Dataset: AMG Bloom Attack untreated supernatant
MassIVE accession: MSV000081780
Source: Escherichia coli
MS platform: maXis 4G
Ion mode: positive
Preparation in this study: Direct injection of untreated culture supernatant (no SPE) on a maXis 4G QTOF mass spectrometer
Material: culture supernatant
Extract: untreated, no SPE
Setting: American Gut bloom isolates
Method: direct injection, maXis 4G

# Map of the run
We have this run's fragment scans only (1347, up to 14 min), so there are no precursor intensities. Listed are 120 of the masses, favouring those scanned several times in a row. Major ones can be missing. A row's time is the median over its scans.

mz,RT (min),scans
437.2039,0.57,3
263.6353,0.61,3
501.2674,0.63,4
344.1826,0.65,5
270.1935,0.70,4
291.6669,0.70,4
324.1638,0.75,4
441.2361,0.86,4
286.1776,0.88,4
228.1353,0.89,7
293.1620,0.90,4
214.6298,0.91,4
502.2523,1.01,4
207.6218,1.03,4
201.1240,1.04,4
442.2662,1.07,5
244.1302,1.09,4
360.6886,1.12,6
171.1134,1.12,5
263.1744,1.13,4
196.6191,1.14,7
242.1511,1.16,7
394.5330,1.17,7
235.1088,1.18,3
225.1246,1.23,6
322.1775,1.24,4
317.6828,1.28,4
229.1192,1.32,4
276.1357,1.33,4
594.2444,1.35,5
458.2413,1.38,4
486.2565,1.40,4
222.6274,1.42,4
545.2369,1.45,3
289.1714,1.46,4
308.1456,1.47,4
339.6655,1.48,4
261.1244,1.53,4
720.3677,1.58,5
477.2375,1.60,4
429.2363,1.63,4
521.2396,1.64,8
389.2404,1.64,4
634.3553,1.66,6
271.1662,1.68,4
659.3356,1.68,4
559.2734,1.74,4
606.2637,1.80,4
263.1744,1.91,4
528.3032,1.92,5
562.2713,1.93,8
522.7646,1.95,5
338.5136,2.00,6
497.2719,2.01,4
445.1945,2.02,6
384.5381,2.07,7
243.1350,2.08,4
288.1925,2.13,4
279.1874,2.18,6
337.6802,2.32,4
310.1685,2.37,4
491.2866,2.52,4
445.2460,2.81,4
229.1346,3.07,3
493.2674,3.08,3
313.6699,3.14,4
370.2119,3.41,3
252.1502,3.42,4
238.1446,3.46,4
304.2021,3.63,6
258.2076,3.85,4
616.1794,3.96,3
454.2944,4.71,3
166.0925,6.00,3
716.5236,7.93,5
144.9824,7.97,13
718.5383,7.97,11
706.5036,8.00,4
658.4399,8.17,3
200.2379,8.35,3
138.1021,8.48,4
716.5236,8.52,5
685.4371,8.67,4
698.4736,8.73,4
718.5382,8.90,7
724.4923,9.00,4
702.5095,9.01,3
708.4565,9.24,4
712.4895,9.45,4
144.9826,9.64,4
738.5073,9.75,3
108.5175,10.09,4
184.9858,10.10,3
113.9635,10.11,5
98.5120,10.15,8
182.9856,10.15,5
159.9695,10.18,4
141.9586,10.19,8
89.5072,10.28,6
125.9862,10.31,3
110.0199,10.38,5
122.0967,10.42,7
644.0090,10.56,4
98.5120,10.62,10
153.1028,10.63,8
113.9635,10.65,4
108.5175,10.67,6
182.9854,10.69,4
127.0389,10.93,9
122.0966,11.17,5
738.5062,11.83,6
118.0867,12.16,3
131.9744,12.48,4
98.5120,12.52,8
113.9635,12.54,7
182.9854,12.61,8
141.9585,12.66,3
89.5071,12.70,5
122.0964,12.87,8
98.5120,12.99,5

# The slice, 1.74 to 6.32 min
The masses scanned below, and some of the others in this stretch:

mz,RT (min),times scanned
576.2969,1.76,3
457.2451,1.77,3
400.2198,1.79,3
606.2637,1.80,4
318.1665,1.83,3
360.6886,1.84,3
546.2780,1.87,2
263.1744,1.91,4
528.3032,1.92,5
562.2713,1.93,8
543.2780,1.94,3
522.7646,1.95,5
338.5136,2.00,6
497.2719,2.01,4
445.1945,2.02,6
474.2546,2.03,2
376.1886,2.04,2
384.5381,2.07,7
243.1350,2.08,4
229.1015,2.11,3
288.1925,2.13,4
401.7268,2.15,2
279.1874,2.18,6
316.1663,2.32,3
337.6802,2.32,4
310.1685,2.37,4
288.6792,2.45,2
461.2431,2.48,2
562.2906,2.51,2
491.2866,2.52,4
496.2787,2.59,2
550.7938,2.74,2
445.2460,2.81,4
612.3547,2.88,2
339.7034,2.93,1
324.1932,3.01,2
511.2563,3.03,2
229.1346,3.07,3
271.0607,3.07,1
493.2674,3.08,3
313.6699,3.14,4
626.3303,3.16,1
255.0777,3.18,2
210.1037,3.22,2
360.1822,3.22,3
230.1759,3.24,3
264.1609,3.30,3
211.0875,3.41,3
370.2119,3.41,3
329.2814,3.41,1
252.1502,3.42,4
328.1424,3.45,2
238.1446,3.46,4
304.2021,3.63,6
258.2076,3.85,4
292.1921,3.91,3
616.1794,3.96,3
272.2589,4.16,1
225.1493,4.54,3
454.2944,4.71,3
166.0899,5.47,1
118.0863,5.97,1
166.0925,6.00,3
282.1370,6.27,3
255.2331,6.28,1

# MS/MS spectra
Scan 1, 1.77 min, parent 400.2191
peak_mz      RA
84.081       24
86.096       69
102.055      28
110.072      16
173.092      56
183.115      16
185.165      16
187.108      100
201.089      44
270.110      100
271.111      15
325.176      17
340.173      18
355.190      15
Likely formula C17H29N5O6 ([M+H]+, ion C17H30N5O6+).
Fragment ions: 340.173: C15H24N4O5+•; 325.176: C16H25N2O5+ loss of CH5N3O; 270.110: C11H16N3O5+; 201.089: C11H11N3O+•; 187.108: C8H15N2O3+; 185.165: C10H21N2O+; 173.092: C7H13N2O3+; 110.072: C5H8N3+; 102.055: C4H8NO2+; 86.096: C5H12N+; 84.081: C5H10N+

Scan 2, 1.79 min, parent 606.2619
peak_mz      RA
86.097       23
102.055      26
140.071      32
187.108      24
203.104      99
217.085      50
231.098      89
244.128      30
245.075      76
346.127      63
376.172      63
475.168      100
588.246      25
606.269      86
By mass alone: 140.071 C7H10NO2+, 102.055 C4H8NO2+, 86.097 C5H12N+. Possible markers: 86.097 (leucine or isoleucine immonium).

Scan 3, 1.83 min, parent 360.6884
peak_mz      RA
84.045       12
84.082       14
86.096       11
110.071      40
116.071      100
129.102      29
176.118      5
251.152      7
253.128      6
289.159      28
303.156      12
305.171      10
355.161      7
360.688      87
By mass alone: 116.071 C5H10NO2+, 86.096 C5H12N+, 84.082 C5H10N+, 84.045 C4H6NO+.

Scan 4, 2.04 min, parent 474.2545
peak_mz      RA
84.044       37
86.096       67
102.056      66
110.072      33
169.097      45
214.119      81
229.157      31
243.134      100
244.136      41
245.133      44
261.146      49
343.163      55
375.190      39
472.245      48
Likely formula C20H35N5O8 ([M+H]+, ion C20H36N5O8+). A better scan would help confirm this.
Fragment ions: 261.146: C11H21N2O5+; 243.134: C11H19N2O4+; 229.157: C14H19N3+•; 214.119: C9H16N3O3+; 169.097: C8H13N2O2+; 110.072: C5H8N3+; 102.056: C4H8NO2+; 86.096: C5H12N+; 84.044: C4H6NO+

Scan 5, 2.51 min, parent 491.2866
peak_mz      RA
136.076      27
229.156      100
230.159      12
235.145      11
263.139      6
The ion is C25H39N4O6+.
Fragment ions: 263.139: C14H19N2O3+; 235.145: C13H19N2O2+; 229.156: C11H21N2O3+; 136.076: C8H10NO+

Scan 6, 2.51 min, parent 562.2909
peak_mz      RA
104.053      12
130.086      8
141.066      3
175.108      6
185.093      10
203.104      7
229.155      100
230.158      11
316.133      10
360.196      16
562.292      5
Likely formula C24H43N5O8S ([M+H]+, ion C24H44N5O8S+).
Fragment ions: 562.292: C24H44N5O8S+ (precursor); 360.196: C16H30N3O4S+; 316.133: C13H22N3O4S+; 229.155: C11H21N2O3+; 203.104: C8H15N2O4+; 185.093: C8H13N2O3+; 175.108: C7H15N2O3+; 130.086: C6H12NO2+; 104.053: C4H10NS+

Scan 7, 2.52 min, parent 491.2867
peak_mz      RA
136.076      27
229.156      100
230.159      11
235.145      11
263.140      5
The ion is C25H39N4O6+.
Fragment ions: 263.140: C14H19N2O3+; 235.145: C13H19N2O2+; 229.156: C11H21N2O3+; 136.076: C8H10NO+

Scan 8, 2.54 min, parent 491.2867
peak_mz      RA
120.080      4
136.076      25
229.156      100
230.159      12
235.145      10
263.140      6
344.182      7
Likely formula C25H38N4O6 ([M+H]+, ion C25H39N4O6+). Likely class: Carboxylic acids and derivatives.
Possible structures for C25H38N4O6 [M+H]+ (probability): tyrosyl-l-valyl-l-prolyl-l-leucine, CC(C)CC(NC(=O)C1CCCN1C(=O)C(NC(=O)C(N)Cc1ccc(O)cc1)C(C)C)C(=O)O: 46%; CCC(C)C(NC(=O)C1CCCN1C(=O)C(NC(=O)C(N)Cc1ccc(O)cc1)C(C)C)C(=O)O (in silico): 9%; not listed: 45%
Fragment ions: 344.182: C15H26N3O6+; 263.140: C14H19N2O3+; 235.145: C13H19N2O2+; 229.156: C11H21N2O3+; 136.076: C8H10NO+; 120.080: C8H10N+

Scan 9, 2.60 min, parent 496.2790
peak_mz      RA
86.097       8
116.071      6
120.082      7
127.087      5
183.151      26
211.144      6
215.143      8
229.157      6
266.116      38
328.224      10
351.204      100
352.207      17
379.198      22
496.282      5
Likely formula C23H37N5O7 ([M+H]+, ion C23H38N5O7+).
Possible structures for C23H37N5O7 [M+H]+ (probability): CCC(C)C(NC(=O)C1CCCN1C(=O)CNC(=O)C1CCC(=O)N1)C(=O)NC(C(=O)O)C(C)C (in silico): 15%; CC(C)CC(NC(=O)C1CCCN1C(=O)CNC(=O)C1CCC(=O)N1)C(=O)NC(C(=O)O)C(C)C (in silico): 4%; not listed: 81%
Fragment ions: 496.282: C23H38N5O7+ (precursor); 379.198: C18H27N4O5+; 328.224: C16H30N3O4+; 215.143: C15H19O+; 211.144: C11H19N2O2+; 127.087: C6H11N2O+; 116.071: C5H10NO2+; 86.097: C5H12N+

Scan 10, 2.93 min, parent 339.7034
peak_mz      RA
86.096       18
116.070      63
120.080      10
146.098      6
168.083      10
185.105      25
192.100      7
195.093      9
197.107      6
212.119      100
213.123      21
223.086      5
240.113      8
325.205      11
By mass alone: 120.080 C8H10N+, 116.070 C5H10NO2+, 86.096 C5H12N+. Possible markers: 86.096 (leucine or isoleucine immonium).

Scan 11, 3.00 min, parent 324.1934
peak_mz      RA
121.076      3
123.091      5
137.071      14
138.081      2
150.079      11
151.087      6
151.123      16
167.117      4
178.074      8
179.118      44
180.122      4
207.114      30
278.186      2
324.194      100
Likely formula C16H25N3O4 ([M+H]+, ion C16H26N3O4+).
Fragment ions: 324.194: C16H26N3O4+ (precursor); 278.186: C15H24N3O2+ loss of CH2O2; 207.114: C11H15N2O2+; 179.118: C10H15N2O+; 178.074: C9H10N2O2+•; 167.117: C9H15N2O+; 151.123: C9H15N2+; 151.087: C8H11N2O+; 150.079: C8H10N2O+•; 137.071: C7H9N2O+; 121.076: C7H9N2+

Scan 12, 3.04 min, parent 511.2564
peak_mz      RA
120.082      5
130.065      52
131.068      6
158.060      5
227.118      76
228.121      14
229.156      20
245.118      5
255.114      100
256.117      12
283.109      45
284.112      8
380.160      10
Likely formula C27H34N4O6 ([M+H]+, ion C27H35N4O6+).
Fragment ions: 380.160: C21H22N3O4+; 283.109: C16H15N2O3+; 255.114: C15H15N2O2+; 245.118: C15H17O3+; 229.156: C11H21N2O3+; 227.118: C14H15N2O+; 158.060: C10H8NO+; 130.065: C9H8N+

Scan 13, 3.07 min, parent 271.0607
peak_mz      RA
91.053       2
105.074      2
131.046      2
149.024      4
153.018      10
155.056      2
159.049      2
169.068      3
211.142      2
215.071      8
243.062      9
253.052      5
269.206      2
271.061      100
Unassigned.

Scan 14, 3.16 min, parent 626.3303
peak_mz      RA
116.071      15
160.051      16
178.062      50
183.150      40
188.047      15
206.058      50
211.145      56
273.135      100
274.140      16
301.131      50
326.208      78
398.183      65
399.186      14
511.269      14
Likely formula C31H43N7O7 ([M+H]+, ion C31H44N7O7+).
Fragment ions: 398.183: C20H24N5O4+; 301.131: C15H17N4O3+; 211.145: C11H19N2O2+; 188.047: C11H8O3+•; 183.150: C10H19N2O+; 178.062: C8H8N3O2+; 160.051: C8H6N3O+; 116.071: C5H10NO2+

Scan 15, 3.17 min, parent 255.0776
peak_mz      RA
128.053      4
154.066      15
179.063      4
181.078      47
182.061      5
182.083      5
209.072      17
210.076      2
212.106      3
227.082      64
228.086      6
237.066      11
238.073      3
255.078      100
Likely formula C14H10N2O3 ([M+H]+, ion C14H11N2O3+).
Possible structures for C14H10N2O3 [M+H]+ (probability): 9H-Pyrido(3,4-b)indole-3-carboxylic acid, 1-acetyl-, CC(=O)c1nc(C(=O)O)cc2c1[nH]c1ccccc12: 15%; O=C(O)c1cc2c([nH]c3ccccc32)c(C=CO)n1 (in silico): 10%; not listed: 75%
Fragment ions: 255.078: C14H11N2O3+ (precursor); 237.066: C14H9N2O2+ loss of H2O; 227.082: C13H11N2O2+ loss of CO; 209.072: C13H9N2O+ loss of CH2O2; 182.061: C12H8NO+ loss of C2H3NO2; 154.066: C11H8N+

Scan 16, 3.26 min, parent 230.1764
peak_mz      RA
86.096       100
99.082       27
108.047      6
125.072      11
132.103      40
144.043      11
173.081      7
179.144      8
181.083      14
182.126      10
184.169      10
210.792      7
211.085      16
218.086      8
Likely formula C12H23NO3 ([M+H]+, ion C12H24NO3+). Likely class: Carboxylic acids and derivatives.
Fragment ions: 184.169: C11H22NO+ loss of CH2O2; 132.103: C6H14NO2+ loss of C6H10O; 86.096: C5H12N+

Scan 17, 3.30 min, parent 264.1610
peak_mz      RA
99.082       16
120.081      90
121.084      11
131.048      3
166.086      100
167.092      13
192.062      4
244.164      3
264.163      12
[M+H]+, C15H21NO3, CCCCCC(=O)NC(Cc1ccccc1)C(=O)O, Phe-C6:0 [level 2] Regioisomers cannot be ruled out by MS2.
Fragment ions: 264.163: C15H22NO3+ (precursor); 166.086: C9H12NO2+ (*NC(Cc1ccccc1)C(=O)O); 120.081: C8H10N+ phenylalanine immonium

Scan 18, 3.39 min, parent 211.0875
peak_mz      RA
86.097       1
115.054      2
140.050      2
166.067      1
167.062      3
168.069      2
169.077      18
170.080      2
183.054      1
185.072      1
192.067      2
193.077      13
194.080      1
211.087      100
C13H10N2O, seen as [M+H]+. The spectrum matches 1-acetyl beta carboline, CC(=O)c1nccc2c1[nH]c1ccccc12 (MSI level 2). Isomers are not excluded.
Fragment ions: 211.087: C13H11N2O+ (precursor); 193.077: C13H9N2+ loss of H2O; 185.072: C11H9N2O+ loss of C2H2; 169.077: C11H9N2+ loss of C2H2O

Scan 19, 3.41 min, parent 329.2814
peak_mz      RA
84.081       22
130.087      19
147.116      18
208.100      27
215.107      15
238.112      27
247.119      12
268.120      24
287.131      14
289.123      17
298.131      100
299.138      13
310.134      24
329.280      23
Best ion formula, uncertain: C18H37N2O3+. Some main peaks are unassigned, so the spectrum may be mixed.

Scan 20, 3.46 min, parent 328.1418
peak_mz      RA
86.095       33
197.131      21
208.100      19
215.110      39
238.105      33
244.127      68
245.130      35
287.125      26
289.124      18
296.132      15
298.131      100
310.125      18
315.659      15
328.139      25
Neutral losses: CH2O to 298.131.

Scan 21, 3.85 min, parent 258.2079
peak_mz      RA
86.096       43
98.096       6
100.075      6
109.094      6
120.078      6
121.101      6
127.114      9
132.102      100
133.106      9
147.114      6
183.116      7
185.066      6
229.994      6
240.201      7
Likely formula C14H27NO3 ([M+H]+, ion C14H28NO3+).
Possible structures for C14H27NO3 [M+H]+ (probability): Leu-C8:0, CCCCCCCC(=O)NC(CC(C)C)C(=O)O: 21%; not listed: 79%
Fragment ions: 132.102: C6H14NO2+; 121.101: C9H13+; 100.075: C5H10NO+; 98.096: C6H12N+; 86.096: C5H12N+

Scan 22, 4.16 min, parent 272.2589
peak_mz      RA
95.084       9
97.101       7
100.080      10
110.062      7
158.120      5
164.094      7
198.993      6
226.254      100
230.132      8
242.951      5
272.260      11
Likely formula C16H33NO2 ([M+H]+, ion C16H34NO2+).
Possible structures for C16H33NO2 [M+H]+ (probability): 2-(decylamino)-4-methylpentanoic acid, CCCCCCCCCCNC(CC(C)C)C(=O)O: 16%; not listed: 84%
Fragment ions: 272.260: C16H34NO2+ (precursor); 226.254: C15H32N+ loss of CH2O2; 97.101: C7H13+

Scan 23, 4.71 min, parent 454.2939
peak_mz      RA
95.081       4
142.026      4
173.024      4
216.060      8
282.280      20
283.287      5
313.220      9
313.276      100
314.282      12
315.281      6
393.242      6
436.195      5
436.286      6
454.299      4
lysophosphatidylethanolamine; LPE 16:0; C21H44NO7P; [M+H]+. The spectrum gives chain length, not branching or attachment site.
Fragment ions: 393.242: C19H38O6P+ loss of C2H7NO; 282.280: C18H36NO+; 142.026: C2H9NO4P+

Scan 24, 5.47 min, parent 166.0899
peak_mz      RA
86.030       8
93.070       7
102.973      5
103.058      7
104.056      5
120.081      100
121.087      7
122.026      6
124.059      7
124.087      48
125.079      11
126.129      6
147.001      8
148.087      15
Unknown.

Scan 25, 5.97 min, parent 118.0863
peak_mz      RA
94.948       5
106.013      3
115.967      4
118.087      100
The ion is C5H12NO2+.

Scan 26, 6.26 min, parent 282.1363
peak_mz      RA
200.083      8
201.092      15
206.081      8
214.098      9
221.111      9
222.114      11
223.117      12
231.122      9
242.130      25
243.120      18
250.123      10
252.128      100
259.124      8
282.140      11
Neutral losses: C2H4O2 to 222.114. Formula candidates: C14H21ClN3O+, score 0.16.

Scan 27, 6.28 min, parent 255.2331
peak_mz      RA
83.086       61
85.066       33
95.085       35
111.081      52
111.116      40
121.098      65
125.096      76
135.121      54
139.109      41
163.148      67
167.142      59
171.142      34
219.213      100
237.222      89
The ion is C16H31O2+.

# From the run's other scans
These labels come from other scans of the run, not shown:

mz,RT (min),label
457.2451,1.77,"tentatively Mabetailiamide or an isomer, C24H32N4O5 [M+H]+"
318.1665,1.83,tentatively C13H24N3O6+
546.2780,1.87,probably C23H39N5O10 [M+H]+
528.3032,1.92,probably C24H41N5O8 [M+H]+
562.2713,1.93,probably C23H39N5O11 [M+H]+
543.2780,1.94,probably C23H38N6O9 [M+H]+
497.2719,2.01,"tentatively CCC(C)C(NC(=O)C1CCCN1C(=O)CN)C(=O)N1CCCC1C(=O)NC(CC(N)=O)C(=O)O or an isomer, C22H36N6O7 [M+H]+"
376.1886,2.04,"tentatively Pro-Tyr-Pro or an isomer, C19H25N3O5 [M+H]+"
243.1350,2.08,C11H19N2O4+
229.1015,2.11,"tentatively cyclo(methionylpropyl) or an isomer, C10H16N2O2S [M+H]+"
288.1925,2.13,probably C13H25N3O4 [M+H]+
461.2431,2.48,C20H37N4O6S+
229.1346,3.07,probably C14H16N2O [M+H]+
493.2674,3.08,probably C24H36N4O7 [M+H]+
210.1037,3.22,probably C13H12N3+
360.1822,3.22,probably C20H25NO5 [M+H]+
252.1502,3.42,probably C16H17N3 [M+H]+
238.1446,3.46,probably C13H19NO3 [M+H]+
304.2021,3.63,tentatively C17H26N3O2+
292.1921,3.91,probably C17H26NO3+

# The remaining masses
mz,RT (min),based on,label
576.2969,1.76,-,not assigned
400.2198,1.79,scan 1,probably C17H29N5O6 [M+H]+
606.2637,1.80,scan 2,not assigned
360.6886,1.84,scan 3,not assigned
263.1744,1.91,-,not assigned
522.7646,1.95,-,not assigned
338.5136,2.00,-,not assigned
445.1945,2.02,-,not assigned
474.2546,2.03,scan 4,probably C20H35N5O8 [M+H]+
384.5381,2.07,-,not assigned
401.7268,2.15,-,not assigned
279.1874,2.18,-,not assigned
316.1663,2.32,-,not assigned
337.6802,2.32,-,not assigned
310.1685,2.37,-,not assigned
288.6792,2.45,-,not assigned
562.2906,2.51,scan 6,probably C24H43N5O8S [M+H]+
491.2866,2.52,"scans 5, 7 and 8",probably C25H38N4O6 [M+H]+
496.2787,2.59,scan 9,probably C23H37N5O7 [M+H]+
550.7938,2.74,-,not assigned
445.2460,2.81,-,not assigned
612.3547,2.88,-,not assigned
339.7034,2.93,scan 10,not assigned
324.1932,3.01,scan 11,probably C16H25N3O4 [M+H]+
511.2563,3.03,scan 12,probably C27H34N4O6 [M+H]+
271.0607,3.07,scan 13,not assigned
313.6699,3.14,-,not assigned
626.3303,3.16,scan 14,probably C31H43N7O7 [M+H]+
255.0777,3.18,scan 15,probably C14H10N2O3 [M+H]+
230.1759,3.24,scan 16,probably C12H23NO3 [M+H]+
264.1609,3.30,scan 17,"putatively Phe-C6:0, C15H21NO3 [M+H]+"
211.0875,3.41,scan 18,"putatively 1-acetyl beta carboline, C13H10N2O [M+H]+"
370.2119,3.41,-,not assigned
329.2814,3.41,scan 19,tentatively C18H37N2O3+ (the spectrum may be mixed)
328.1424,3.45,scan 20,not assigned
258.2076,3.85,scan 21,probably C14H27NO3 [M+H]+
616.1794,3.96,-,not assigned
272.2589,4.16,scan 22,probably C16H33NO2 [M+H]+
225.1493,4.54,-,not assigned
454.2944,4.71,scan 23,"LPE 16:0, C21H44NO7P [M+H]+"
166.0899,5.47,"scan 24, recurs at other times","not assigned (perhaps background, or a peak's tail)"
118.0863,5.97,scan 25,probably C5H12NO2+
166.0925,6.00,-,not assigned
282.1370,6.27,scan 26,not assigned
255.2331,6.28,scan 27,probably C16H31O2+